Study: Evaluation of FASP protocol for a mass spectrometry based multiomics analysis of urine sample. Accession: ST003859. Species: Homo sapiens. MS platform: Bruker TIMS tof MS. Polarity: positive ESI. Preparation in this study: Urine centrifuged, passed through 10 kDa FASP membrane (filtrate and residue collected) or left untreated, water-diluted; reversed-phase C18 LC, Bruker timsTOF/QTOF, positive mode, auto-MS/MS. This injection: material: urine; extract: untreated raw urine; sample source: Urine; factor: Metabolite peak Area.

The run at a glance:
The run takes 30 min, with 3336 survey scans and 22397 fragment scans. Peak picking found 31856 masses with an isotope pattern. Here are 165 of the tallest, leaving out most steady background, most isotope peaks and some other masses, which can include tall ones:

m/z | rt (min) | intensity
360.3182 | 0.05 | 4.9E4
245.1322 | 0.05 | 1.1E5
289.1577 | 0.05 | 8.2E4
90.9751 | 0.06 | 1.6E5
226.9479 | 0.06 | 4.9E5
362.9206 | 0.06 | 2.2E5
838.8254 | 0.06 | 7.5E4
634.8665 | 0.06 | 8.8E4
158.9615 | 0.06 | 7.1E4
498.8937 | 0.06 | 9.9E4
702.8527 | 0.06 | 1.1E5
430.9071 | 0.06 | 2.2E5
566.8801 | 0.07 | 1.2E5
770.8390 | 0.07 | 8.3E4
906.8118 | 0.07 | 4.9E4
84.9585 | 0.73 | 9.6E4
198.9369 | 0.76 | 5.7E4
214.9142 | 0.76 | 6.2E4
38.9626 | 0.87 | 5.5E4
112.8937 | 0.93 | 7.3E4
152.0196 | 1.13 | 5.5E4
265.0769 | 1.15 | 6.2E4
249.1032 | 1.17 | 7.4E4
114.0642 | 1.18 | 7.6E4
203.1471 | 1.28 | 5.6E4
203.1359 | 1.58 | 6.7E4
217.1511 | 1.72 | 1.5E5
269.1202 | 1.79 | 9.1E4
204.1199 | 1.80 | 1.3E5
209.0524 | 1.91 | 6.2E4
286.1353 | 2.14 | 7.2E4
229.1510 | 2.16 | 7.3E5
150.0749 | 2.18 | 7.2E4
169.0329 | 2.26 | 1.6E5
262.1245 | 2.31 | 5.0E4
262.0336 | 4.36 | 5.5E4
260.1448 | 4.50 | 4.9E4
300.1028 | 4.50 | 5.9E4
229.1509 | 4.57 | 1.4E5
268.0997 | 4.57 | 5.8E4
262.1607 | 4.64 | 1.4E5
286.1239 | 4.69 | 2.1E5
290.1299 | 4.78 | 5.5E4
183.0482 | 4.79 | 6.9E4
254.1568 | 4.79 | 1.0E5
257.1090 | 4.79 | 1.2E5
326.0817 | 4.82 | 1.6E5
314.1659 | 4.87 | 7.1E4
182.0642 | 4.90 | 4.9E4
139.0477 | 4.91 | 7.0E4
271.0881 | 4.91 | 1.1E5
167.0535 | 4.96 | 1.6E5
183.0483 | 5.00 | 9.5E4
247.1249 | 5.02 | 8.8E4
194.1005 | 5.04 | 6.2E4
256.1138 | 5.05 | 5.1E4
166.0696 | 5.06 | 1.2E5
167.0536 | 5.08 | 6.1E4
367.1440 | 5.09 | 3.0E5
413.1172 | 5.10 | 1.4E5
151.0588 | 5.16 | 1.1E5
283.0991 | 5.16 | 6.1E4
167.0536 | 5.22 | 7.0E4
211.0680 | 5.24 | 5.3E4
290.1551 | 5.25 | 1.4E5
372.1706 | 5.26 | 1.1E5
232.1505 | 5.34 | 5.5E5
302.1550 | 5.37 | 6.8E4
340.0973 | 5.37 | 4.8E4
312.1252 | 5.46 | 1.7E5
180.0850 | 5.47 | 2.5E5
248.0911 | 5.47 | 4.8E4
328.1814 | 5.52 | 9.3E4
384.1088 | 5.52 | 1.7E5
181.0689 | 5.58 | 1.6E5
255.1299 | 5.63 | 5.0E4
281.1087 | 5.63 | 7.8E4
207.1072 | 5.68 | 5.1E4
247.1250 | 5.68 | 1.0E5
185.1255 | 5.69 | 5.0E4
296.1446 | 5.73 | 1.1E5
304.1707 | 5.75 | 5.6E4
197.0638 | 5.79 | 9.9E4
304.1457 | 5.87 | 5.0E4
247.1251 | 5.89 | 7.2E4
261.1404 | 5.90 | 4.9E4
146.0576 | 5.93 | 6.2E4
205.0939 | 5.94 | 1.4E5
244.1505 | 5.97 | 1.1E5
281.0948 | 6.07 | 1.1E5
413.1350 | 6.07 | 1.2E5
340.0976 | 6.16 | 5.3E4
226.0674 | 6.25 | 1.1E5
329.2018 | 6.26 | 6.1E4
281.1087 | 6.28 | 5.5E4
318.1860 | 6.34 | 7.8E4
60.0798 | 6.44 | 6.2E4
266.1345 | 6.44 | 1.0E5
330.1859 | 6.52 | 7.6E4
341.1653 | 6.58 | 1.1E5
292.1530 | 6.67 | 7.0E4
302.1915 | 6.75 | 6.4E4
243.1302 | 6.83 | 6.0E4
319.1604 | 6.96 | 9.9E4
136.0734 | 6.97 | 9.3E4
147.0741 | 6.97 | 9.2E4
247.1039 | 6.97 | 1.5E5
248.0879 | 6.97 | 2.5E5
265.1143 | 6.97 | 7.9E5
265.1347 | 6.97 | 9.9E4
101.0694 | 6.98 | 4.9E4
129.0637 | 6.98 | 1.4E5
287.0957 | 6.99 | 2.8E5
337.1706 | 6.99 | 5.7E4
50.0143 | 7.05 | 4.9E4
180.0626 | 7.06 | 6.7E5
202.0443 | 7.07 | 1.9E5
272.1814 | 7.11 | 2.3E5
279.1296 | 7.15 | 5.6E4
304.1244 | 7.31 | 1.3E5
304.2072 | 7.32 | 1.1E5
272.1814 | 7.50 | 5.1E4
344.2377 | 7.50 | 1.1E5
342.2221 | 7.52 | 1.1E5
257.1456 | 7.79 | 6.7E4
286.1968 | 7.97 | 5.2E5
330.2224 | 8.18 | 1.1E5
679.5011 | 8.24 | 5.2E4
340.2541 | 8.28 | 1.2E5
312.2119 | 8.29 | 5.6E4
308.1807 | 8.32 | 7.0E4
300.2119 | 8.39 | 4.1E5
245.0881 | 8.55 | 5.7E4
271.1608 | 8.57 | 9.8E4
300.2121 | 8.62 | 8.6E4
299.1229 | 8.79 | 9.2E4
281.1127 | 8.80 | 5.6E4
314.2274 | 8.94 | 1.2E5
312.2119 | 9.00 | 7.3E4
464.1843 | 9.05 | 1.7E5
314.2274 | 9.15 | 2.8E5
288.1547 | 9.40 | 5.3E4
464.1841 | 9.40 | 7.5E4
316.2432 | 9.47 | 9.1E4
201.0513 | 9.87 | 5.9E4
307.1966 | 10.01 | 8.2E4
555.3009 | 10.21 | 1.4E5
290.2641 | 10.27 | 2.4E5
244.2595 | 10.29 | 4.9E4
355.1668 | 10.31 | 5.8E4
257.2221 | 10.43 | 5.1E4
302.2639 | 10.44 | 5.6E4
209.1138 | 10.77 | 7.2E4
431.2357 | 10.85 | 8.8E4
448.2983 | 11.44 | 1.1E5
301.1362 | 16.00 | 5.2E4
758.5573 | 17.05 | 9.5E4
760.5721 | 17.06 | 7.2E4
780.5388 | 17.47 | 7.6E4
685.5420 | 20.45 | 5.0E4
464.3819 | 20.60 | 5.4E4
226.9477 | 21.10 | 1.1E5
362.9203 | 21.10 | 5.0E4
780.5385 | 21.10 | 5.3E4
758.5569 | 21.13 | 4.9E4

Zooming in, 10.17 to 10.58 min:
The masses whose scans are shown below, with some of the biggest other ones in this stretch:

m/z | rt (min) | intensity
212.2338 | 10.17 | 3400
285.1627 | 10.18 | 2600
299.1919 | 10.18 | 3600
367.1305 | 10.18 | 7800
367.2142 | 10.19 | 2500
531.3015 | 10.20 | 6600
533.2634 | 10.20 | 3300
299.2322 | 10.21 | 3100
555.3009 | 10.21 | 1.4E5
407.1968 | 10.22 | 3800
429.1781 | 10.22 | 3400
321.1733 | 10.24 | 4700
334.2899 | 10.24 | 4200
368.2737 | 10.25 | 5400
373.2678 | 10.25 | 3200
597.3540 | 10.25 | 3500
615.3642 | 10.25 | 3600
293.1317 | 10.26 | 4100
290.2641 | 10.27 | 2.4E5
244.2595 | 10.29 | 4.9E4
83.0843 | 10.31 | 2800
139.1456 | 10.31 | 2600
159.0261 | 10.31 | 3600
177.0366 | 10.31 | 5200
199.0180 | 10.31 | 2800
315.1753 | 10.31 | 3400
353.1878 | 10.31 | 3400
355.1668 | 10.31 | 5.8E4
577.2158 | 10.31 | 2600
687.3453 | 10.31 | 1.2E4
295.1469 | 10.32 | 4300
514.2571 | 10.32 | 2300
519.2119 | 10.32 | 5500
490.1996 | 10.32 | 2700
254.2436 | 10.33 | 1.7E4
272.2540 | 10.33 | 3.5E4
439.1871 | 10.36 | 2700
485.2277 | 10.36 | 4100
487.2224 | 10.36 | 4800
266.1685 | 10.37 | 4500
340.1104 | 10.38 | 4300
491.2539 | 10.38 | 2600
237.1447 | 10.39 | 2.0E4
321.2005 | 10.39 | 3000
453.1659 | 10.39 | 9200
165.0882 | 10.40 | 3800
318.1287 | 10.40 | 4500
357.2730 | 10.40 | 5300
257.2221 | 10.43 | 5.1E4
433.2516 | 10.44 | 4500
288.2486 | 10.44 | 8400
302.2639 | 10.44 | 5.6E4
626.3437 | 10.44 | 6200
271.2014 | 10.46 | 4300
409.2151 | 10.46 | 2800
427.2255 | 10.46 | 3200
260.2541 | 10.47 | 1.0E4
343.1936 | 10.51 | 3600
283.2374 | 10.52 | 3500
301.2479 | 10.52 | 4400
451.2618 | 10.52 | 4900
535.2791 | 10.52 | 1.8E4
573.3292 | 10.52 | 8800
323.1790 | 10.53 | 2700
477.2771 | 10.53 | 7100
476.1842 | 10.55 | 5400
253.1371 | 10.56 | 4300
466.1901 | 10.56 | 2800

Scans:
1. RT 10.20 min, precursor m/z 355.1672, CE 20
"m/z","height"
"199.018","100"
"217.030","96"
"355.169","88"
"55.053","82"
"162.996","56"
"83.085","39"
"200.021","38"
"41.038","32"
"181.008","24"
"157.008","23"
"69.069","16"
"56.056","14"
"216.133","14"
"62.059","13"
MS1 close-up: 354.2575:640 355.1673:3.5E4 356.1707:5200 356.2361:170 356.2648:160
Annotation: Ion formula probably C16H28NaO7+. A better scan would help confirm this.
Structure candidates for C16H28O7 [M+Na]+, most likely first:
- CC1CCC(C(C)C)C(OC2OC(C(=O)O)C(O)C(O)C2O)C1: 15%
- none of these: 85%
Peaks:
- 355.169: C16H28NaO7+ precursor
- 217.030: C6H10NaO7+ (loss of C10H18)
- 199.018: C6H8NaO6+ (loss of C10H20O)
- 83.085: C6H11+
- 69.069: C5H9+
- 55.053: C4H7+
- 41.038: C3H5+

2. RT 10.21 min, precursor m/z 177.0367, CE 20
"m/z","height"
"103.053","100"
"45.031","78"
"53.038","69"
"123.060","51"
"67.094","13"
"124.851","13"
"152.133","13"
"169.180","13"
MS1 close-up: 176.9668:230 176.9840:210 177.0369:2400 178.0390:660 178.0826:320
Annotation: Fragments with one fitting formula: 45.031 C2H5O+.

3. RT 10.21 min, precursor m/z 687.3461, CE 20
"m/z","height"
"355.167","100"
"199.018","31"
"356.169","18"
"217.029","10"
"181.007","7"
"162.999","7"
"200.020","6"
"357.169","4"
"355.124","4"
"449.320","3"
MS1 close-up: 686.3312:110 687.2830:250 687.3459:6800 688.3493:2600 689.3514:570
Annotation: Ion formula probably C32H56NaO14+. Likely class: Organooxygen compounds.
Peaks:
- 162.999: C6H4NaO4+

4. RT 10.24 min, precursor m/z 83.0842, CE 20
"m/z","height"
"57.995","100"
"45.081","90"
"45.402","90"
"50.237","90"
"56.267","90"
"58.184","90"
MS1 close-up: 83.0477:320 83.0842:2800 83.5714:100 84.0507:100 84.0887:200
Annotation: Appears at about the same time as scan 1, which has this ion among its fragments, so it may be a piece formed before the scan. From this scan alone: Ion formula probably C6H11+. May be an in-source fragment. Some main peaks are unassigned, so the spectrum may be mixed.

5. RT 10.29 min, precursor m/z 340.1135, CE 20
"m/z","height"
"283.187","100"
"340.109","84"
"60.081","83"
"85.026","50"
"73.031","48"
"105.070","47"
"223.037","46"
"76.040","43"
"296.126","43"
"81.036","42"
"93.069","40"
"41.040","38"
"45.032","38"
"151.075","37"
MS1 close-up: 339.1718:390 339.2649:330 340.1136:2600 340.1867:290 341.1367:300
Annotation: Precursor loses CO2 to 296.126. Fragments with one fitting formula: 76.040 C2H6NO2+, 60.081 C3H10N+, 45.032 C2H5O+, 41.040 C3H5+.

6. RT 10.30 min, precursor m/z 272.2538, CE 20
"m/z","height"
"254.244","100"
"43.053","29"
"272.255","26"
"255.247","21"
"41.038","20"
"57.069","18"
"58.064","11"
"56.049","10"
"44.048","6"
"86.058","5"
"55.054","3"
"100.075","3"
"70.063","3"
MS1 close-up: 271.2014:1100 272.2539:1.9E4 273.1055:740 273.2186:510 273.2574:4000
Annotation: Ion formula probably C16H34NO2+.
Peaks:
- 272.255: C16H34NO2+ precursor
- 254.244: C16H32NO+ (loss of H2O)
- 86.058: C4H8NO+ (loss of C12H26O)
- 58.064: C3H8N+
- 57.069: C4H9+
- 56.049: C3H6N+
- 44.048: C2H6N+
- 43.053: C3H7+
- 41.038: C3H5+

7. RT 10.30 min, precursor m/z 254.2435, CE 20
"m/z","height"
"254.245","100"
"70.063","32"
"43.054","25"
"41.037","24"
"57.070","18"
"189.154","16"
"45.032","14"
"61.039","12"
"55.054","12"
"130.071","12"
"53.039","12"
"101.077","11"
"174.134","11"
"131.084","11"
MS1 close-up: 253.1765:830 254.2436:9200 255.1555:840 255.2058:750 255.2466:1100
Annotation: Appears at about the same time as scan 6, whose fragments include this mass, so it may be a piece broken off in the ion source. Going by this scan only: Ion formula probably C16H32NO+. A better scan would help confirm this.
Peaks:
- 254.245: C16H32NO+ precursor
- 70.063: C4H8N+ (loss of C12H24O)
- 57.070: C4H9+ (loss of C12H23NO)
- 55.054: C4H7+ (loss of C12H25NO)
- 53.039: C4H5+
- 45.032: C2H5O+
- 43.054: C3H7+
- 41.037: C3H5+

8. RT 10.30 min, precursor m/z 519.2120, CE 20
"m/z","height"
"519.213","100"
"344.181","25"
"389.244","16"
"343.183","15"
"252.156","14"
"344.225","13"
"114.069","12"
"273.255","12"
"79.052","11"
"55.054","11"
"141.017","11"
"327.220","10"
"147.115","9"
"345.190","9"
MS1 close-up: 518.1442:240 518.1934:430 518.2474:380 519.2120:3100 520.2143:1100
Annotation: Ion formula probably C25H36NaO10+. A better scan would help confirm this.
Peaks:
- 519.213: C25H36NaO10+ precursor
- 343.183: C19H28NaO4+ (loss of C6H8O6)
- 55.054: C4H7+

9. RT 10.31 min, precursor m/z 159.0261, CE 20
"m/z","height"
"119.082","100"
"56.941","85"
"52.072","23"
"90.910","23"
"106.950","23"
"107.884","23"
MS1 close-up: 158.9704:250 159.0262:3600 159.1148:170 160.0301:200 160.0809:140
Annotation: Reads as inorganic or metal-containing ion.

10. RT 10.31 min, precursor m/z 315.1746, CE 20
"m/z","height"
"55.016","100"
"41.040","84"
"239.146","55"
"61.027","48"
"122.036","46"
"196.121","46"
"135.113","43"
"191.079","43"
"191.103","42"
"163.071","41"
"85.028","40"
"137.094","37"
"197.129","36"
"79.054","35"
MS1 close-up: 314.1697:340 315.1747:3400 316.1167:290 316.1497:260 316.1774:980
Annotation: Precursor loses C6H12O6 to 135.113. Fragments with one fitting formula: 61.027 C2H5O2+, 55.016 C3H3O+, 41.040 C3H5+.

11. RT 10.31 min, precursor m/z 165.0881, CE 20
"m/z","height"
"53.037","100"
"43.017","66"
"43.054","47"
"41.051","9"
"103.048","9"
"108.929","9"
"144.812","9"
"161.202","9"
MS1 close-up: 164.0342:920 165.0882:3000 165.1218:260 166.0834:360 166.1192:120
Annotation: Ion formula probably C10H13O2+. A better scan would help confirm this.
Structure candidates for C10H12O2 [M+H]+, most likely first:
- 2,6-dimethylocta-2,4,6-trienedial, CC(C=O)=CC=CC(C)=CC=O: 8%
- 4-Methoxy-2,3-dimethylbenzaldehyde, COc1ccc(C=O)c(C)c1C: 4%
- none of these: 88%
Peaks:
- 53.037: C4H5+ (loss of C6H8O2)
- 43.054: C3H7+ (loss of C7H6O2)
- 43.017: C2H3O+ (loss of C8H10O)

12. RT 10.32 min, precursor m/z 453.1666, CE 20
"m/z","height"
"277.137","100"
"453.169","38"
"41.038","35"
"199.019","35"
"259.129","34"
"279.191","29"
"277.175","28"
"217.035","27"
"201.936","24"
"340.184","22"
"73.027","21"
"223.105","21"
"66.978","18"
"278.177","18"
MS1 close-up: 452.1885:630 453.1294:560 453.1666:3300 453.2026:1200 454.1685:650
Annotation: Ion formula probably C20H30NaO10+. A better scan would help confirm this.
Peaks:
- 453.169: C20H30NaO10+ precursor
- 277.137: C14H22NaO4+ (loss of C6H8O6)
- 217.035: C8H9O7+
- 73.027: C3H5O2+
- 66.978: CNaO2+
- 41.038: C3H5+

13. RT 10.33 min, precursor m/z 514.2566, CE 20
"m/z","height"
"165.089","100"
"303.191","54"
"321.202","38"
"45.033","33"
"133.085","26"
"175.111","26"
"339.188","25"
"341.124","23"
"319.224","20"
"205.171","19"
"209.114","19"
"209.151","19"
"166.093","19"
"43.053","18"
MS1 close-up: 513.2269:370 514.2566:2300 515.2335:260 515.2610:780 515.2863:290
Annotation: Ion formula probably C25H40NO10+. A better scan would help confirm this.
Peaks:
- 341.124: C16H21O8+ (loss of C9H19NO2)
- 321.202: C19H29O4+ (loss of C6H11NO6)
- 319.224: C20H31O3+ (loss of C5H9NO7)
- 303.191: C19H27O3+
- 209.151: C13H21O2+
- 209.114: C12H17O3+
- 175.111: C12H15O+
- 165.089: C10H13O2+
- 133.085: C6H13O3+
- 45.033: C2H5O+
- 43.053: C3H7+

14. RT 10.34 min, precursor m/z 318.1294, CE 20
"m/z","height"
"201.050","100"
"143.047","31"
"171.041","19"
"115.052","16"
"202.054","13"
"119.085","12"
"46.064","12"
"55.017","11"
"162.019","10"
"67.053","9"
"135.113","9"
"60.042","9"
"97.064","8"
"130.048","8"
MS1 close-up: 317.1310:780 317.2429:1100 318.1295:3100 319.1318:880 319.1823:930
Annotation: Ion formula C17H20NO5+; adduct and structure open. A better scan would help confirm this. Some main peaks are unassigned, so the spectrum may be mixed.

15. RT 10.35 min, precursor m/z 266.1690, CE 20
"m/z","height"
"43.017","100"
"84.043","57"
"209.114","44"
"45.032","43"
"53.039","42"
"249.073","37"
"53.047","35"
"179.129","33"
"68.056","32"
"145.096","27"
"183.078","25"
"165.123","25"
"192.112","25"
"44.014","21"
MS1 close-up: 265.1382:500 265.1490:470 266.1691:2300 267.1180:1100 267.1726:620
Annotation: Fragments with one fitting formula: 53.039 C4H5+, 45.032 C2H5O+, 43.017 C2H3O+. Formula candidates: C10H24N3O5+, score 0.15.

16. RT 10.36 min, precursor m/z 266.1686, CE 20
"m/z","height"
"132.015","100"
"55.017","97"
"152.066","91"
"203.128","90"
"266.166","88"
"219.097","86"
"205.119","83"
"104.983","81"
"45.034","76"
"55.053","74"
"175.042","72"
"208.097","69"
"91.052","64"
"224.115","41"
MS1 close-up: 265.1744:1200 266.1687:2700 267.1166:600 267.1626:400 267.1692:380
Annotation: Fragments with one fitting formula: 55.053 C4H7+, 55.017 C3H3O+, 45.034 C2H5O+.

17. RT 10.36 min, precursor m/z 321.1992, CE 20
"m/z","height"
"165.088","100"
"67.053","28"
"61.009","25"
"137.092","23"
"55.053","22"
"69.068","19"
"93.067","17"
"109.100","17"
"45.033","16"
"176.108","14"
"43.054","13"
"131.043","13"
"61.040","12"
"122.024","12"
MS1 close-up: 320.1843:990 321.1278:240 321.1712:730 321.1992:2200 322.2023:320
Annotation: Fragments with one fitting formula: 69.068 C5H9+, 55.053 C4H7+, 45.033 C2H5O+, 43.054 C3H7+. Formula candidates: C14H29N2O6+, score 0.48.

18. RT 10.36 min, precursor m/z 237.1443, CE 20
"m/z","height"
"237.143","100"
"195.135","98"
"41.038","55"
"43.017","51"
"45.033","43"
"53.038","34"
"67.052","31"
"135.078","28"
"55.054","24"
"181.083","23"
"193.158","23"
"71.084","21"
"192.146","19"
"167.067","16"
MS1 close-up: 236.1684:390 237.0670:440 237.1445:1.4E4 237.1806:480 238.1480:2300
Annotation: Precursor loses C2H2O to 195.135, C4H8 to 181.083. Fragments with one fitting formula: 71.084 C5H11+, 55.054 C4H7+, 45.033 C2H5O+, 43.017 C2H3O+, 41.038 C3H5+. Formula candidates: C14H21O3+, score 0.35.

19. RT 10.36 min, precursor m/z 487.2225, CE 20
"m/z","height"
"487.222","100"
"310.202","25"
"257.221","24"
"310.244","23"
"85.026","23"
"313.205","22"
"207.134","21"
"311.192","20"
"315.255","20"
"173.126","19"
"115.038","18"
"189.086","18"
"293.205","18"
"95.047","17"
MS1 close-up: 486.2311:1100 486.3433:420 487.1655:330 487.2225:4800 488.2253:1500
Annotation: Ion formula probably C25H36NaO8+. A better scan would help confirm this.
Peaks:
- 487.222: C25H36NaO8+ precursor
- 293.205: C16H30NaO3+ (loss of C9H6O5)
- 207.134: C11H20NaO2+
- 189.086: C10H14NaO2+
- 85.026: C2H6NaO2+

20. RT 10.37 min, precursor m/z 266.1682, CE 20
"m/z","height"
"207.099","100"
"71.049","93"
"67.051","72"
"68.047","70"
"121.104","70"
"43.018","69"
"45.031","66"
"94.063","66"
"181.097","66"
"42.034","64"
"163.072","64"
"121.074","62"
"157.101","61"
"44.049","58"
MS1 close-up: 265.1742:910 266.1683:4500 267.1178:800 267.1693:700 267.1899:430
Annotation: Fragments with one fitting formula: 44.049 C2H6N+, 43.018 C2H3O+, 42.034 C2H4N+.

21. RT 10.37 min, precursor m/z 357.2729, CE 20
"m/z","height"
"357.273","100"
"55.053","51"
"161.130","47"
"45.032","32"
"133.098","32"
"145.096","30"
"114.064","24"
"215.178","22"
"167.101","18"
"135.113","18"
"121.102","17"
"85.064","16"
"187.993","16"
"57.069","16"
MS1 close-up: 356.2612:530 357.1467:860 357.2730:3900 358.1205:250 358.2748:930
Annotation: Ion formula probably C24H37O2+. A better scan would help confirm this.

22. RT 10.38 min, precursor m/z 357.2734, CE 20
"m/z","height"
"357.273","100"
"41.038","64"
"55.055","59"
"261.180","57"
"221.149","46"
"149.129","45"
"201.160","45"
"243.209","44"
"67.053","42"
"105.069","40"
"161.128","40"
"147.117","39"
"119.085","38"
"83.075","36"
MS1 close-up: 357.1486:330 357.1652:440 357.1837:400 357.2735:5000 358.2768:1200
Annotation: Ion formula probably C24H37O2+. A better scan would help confirm this.

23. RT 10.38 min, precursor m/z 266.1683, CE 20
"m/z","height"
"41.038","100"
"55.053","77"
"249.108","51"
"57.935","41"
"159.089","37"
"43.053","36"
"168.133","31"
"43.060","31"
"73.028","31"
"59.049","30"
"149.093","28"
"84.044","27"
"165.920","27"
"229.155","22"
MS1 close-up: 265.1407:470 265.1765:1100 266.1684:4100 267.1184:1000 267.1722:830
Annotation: Fragments with one fitting formula: 73.028 C3H5O2+, 59.049 C3H7O+, 55.053 C4H7+, 43.053 C3H7+, 41.038 C3H5+.

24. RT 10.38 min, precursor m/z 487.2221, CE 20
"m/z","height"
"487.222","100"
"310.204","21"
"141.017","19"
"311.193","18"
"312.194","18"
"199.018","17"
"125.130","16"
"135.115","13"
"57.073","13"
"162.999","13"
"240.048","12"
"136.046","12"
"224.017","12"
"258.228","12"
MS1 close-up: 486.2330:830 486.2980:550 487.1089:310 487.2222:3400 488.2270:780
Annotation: Ion formula probably C25H36NaO8+. A better scan would help confirm this.
Peaks:
- 487.222: C25H36NaO8+ precursor
- 311.193: C19H28NaO2+ (loss of C6H8O6)
- 162.999: C6H4NaO4+
- 141.017: C6H5O4+
- 125.130: C9H17+

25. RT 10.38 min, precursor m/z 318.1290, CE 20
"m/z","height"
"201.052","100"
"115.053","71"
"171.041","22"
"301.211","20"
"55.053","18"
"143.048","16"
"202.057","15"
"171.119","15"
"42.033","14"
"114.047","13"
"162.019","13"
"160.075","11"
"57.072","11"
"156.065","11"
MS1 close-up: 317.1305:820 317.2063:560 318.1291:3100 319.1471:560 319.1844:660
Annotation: Ion formula C17H20NO5+; adduct and structure open. A better scan would help confirm this.
Peaks:
- 201.052: C12H9O3+ (loss of C5H11NO2)
- 160.075: C10H10NO+ (loss of C7H10O4)
- 156.065: C7H10NO3+ (loss of C10H10O2)
- 143.048: C10H7O+ (loss of C7H13NO4)
- 115.053: C9H7+
- 55.053: C4H7+
- 42.033: C2H4N+

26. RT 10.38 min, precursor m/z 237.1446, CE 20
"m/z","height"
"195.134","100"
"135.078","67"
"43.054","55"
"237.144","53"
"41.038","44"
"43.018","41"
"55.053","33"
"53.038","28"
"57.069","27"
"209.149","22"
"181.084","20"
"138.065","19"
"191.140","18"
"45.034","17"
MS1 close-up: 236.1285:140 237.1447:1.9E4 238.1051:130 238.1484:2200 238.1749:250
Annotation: Precursor loses CO to 209.149, C2H2O to 195.134, CH2O2 to 191.140, C4H8 to 181.084. Fragments with one fitting formula: 57.069 C4H9+, 55.053 C4H7+, 45.034 C2H5O+, 43.054 C3H7+, 43.018 C2H3O+, 41.038 C3H5+. Formula candidates: C12H22NaO3+, score 0.10.

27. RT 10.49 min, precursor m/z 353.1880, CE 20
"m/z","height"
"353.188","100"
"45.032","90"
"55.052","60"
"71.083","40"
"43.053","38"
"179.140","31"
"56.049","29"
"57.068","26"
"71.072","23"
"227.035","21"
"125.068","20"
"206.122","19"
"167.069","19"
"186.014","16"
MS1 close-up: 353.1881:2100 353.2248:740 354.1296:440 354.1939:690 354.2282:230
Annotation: Fragments with one fitting formula: 71.083 C5H11+, 57.068 C4H9+, 56.049 C3H6N+, 55.052 C4H7+, 45.032 C2H5O+, 43.053 C3H7+.

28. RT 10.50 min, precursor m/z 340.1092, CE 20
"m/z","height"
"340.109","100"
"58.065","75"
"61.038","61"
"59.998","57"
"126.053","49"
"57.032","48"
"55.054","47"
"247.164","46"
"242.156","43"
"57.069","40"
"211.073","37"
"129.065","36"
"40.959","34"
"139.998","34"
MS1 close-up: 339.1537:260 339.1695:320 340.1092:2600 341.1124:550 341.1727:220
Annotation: Fragments with one fitting formula: 58.065 C3H8N+, 57.069 C4H9+, 57.032 C3H5O+, 55.054 C4H7+. Formula candidates: C12H19N3NaO7+, score 0.08.

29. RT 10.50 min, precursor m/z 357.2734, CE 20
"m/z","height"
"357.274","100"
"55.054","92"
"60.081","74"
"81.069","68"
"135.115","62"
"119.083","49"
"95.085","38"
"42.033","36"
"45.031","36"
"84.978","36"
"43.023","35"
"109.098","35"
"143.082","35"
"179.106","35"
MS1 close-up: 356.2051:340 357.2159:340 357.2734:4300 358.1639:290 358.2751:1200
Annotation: Ion formula probably C24H37O2+. A better scan would help confirm this.
Peaks:
- 357.274: C24H37O2+ precursor
- 179.106: C11H15O2+ (loss of C13H22)
- 135.115: C10H15+
- 119.083: C9H11+
- 95.085: C7H11+
- 81.069: C6H9+
- 55.054: C4H7+
- 45.031: C2H5O+

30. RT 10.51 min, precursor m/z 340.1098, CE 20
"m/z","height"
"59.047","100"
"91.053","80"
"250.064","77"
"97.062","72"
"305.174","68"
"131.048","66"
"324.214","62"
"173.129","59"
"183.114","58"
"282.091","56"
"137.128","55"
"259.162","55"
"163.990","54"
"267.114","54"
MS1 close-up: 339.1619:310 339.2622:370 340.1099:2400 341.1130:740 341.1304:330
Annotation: Fragments with one fitting formula: 59.047 C3H7O+.

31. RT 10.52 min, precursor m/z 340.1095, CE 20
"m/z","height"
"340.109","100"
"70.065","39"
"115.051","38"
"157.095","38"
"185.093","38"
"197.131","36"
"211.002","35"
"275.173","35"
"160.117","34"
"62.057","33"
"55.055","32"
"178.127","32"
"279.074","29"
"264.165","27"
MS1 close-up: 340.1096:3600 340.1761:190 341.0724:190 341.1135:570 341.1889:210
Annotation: Fragments with one fitting formula: 70.065 C4H8N+, 55.055 C4H7+. Often a marker: 70.065 (proline immonium); isomers are possible.

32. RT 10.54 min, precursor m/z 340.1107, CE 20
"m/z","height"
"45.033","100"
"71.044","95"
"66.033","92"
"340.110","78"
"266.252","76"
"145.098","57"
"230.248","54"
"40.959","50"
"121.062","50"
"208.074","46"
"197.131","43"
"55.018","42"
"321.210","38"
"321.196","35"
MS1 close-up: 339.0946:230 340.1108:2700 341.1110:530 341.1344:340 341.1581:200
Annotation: Ion formula probably C17H19NNaO5+. Another ion of the same compound would help confirm this.

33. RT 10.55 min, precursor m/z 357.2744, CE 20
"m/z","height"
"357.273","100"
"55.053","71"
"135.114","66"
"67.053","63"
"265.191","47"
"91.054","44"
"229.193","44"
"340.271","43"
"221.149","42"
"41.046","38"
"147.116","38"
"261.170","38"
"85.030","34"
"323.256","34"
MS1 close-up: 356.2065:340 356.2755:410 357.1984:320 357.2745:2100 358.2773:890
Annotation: Ion formula probably C24H37O2+. A better scan would help confirm this.

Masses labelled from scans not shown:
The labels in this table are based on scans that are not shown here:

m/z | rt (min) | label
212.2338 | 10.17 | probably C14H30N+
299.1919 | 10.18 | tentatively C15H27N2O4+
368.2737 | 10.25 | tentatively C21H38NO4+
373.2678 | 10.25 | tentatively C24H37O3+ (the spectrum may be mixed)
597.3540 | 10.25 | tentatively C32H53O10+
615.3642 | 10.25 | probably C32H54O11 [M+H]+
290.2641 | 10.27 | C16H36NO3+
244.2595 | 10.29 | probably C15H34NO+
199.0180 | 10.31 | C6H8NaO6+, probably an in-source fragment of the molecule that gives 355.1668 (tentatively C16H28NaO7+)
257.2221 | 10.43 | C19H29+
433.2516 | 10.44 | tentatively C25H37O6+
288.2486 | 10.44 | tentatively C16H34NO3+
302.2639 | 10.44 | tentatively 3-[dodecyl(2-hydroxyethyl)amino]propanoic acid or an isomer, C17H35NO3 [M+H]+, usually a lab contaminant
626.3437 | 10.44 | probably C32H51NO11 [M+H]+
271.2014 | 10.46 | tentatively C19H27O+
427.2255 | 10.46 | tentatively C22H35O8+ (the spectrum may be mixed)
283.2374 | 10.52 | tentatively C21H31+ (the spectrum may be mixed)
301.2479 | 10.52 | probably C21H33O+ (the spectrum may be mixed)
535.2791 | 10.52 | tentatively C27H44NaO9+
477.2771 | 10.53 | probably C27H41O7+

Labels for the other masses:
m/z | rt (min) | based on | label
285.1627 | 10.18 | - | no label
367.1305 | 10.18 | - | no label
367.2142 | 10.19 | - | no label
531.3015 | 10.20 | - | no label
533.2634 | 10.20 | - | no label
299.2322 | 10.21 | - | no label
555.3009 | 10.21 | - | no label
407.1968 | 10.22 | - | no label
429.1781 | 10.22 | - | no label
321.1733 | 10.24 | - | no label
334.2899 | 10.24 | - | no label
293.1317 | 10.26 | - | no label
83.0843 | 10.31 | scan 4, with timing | C6H11+, probably an in-source fragment of the molecule that gives 355.1668 (tentatively C16H28NaO7+)
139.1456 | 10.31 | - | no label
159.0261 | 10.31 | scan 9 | probably an inorganic or metal-containing ion
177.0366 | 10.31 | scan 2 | no label
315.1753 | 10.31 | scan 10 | no label
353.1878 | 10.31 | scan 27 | no label
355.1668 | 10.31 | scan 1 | tentatively C16H28NaO7+
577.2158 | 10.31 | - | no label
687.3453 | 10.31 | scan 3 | tentatively C32H56NaO14+
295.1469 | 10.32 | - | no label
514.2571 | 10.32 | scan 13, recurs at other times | tentatively C25H40NO10+ (perhaps background, or a peak's tail)
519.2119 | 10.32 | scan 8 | tentatively C25H36NaO10+
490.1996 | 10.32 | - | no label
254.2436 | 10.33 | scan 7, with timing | C16H32NO+, probably an in-source fragment of the molecule that gives 272.2540 (tentatively C16H34NO2+)
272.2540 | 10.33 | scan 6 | tentatively C16H34NO2+
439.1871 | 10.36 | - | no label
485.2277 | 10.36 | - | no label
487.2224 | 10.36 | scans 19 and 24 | tentatively C25H36NaO8+
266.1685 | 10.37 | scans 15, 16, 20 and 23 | no label
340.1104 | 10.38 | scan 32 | tentatively C17H19NNaO5+
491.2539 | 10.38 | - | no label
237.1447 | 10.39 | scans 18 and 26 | no label
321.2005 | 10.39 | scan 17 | no label
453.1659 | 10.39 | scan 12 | tentatively C20H30NaO10+
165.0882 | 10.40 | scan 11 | tentatively C10H13O2+
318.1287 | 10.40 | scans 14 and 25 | probably C17H20NO5+ (the spectrum may be mixed)
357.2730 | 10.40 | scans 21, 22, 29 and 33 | tentatively C24H37O2+
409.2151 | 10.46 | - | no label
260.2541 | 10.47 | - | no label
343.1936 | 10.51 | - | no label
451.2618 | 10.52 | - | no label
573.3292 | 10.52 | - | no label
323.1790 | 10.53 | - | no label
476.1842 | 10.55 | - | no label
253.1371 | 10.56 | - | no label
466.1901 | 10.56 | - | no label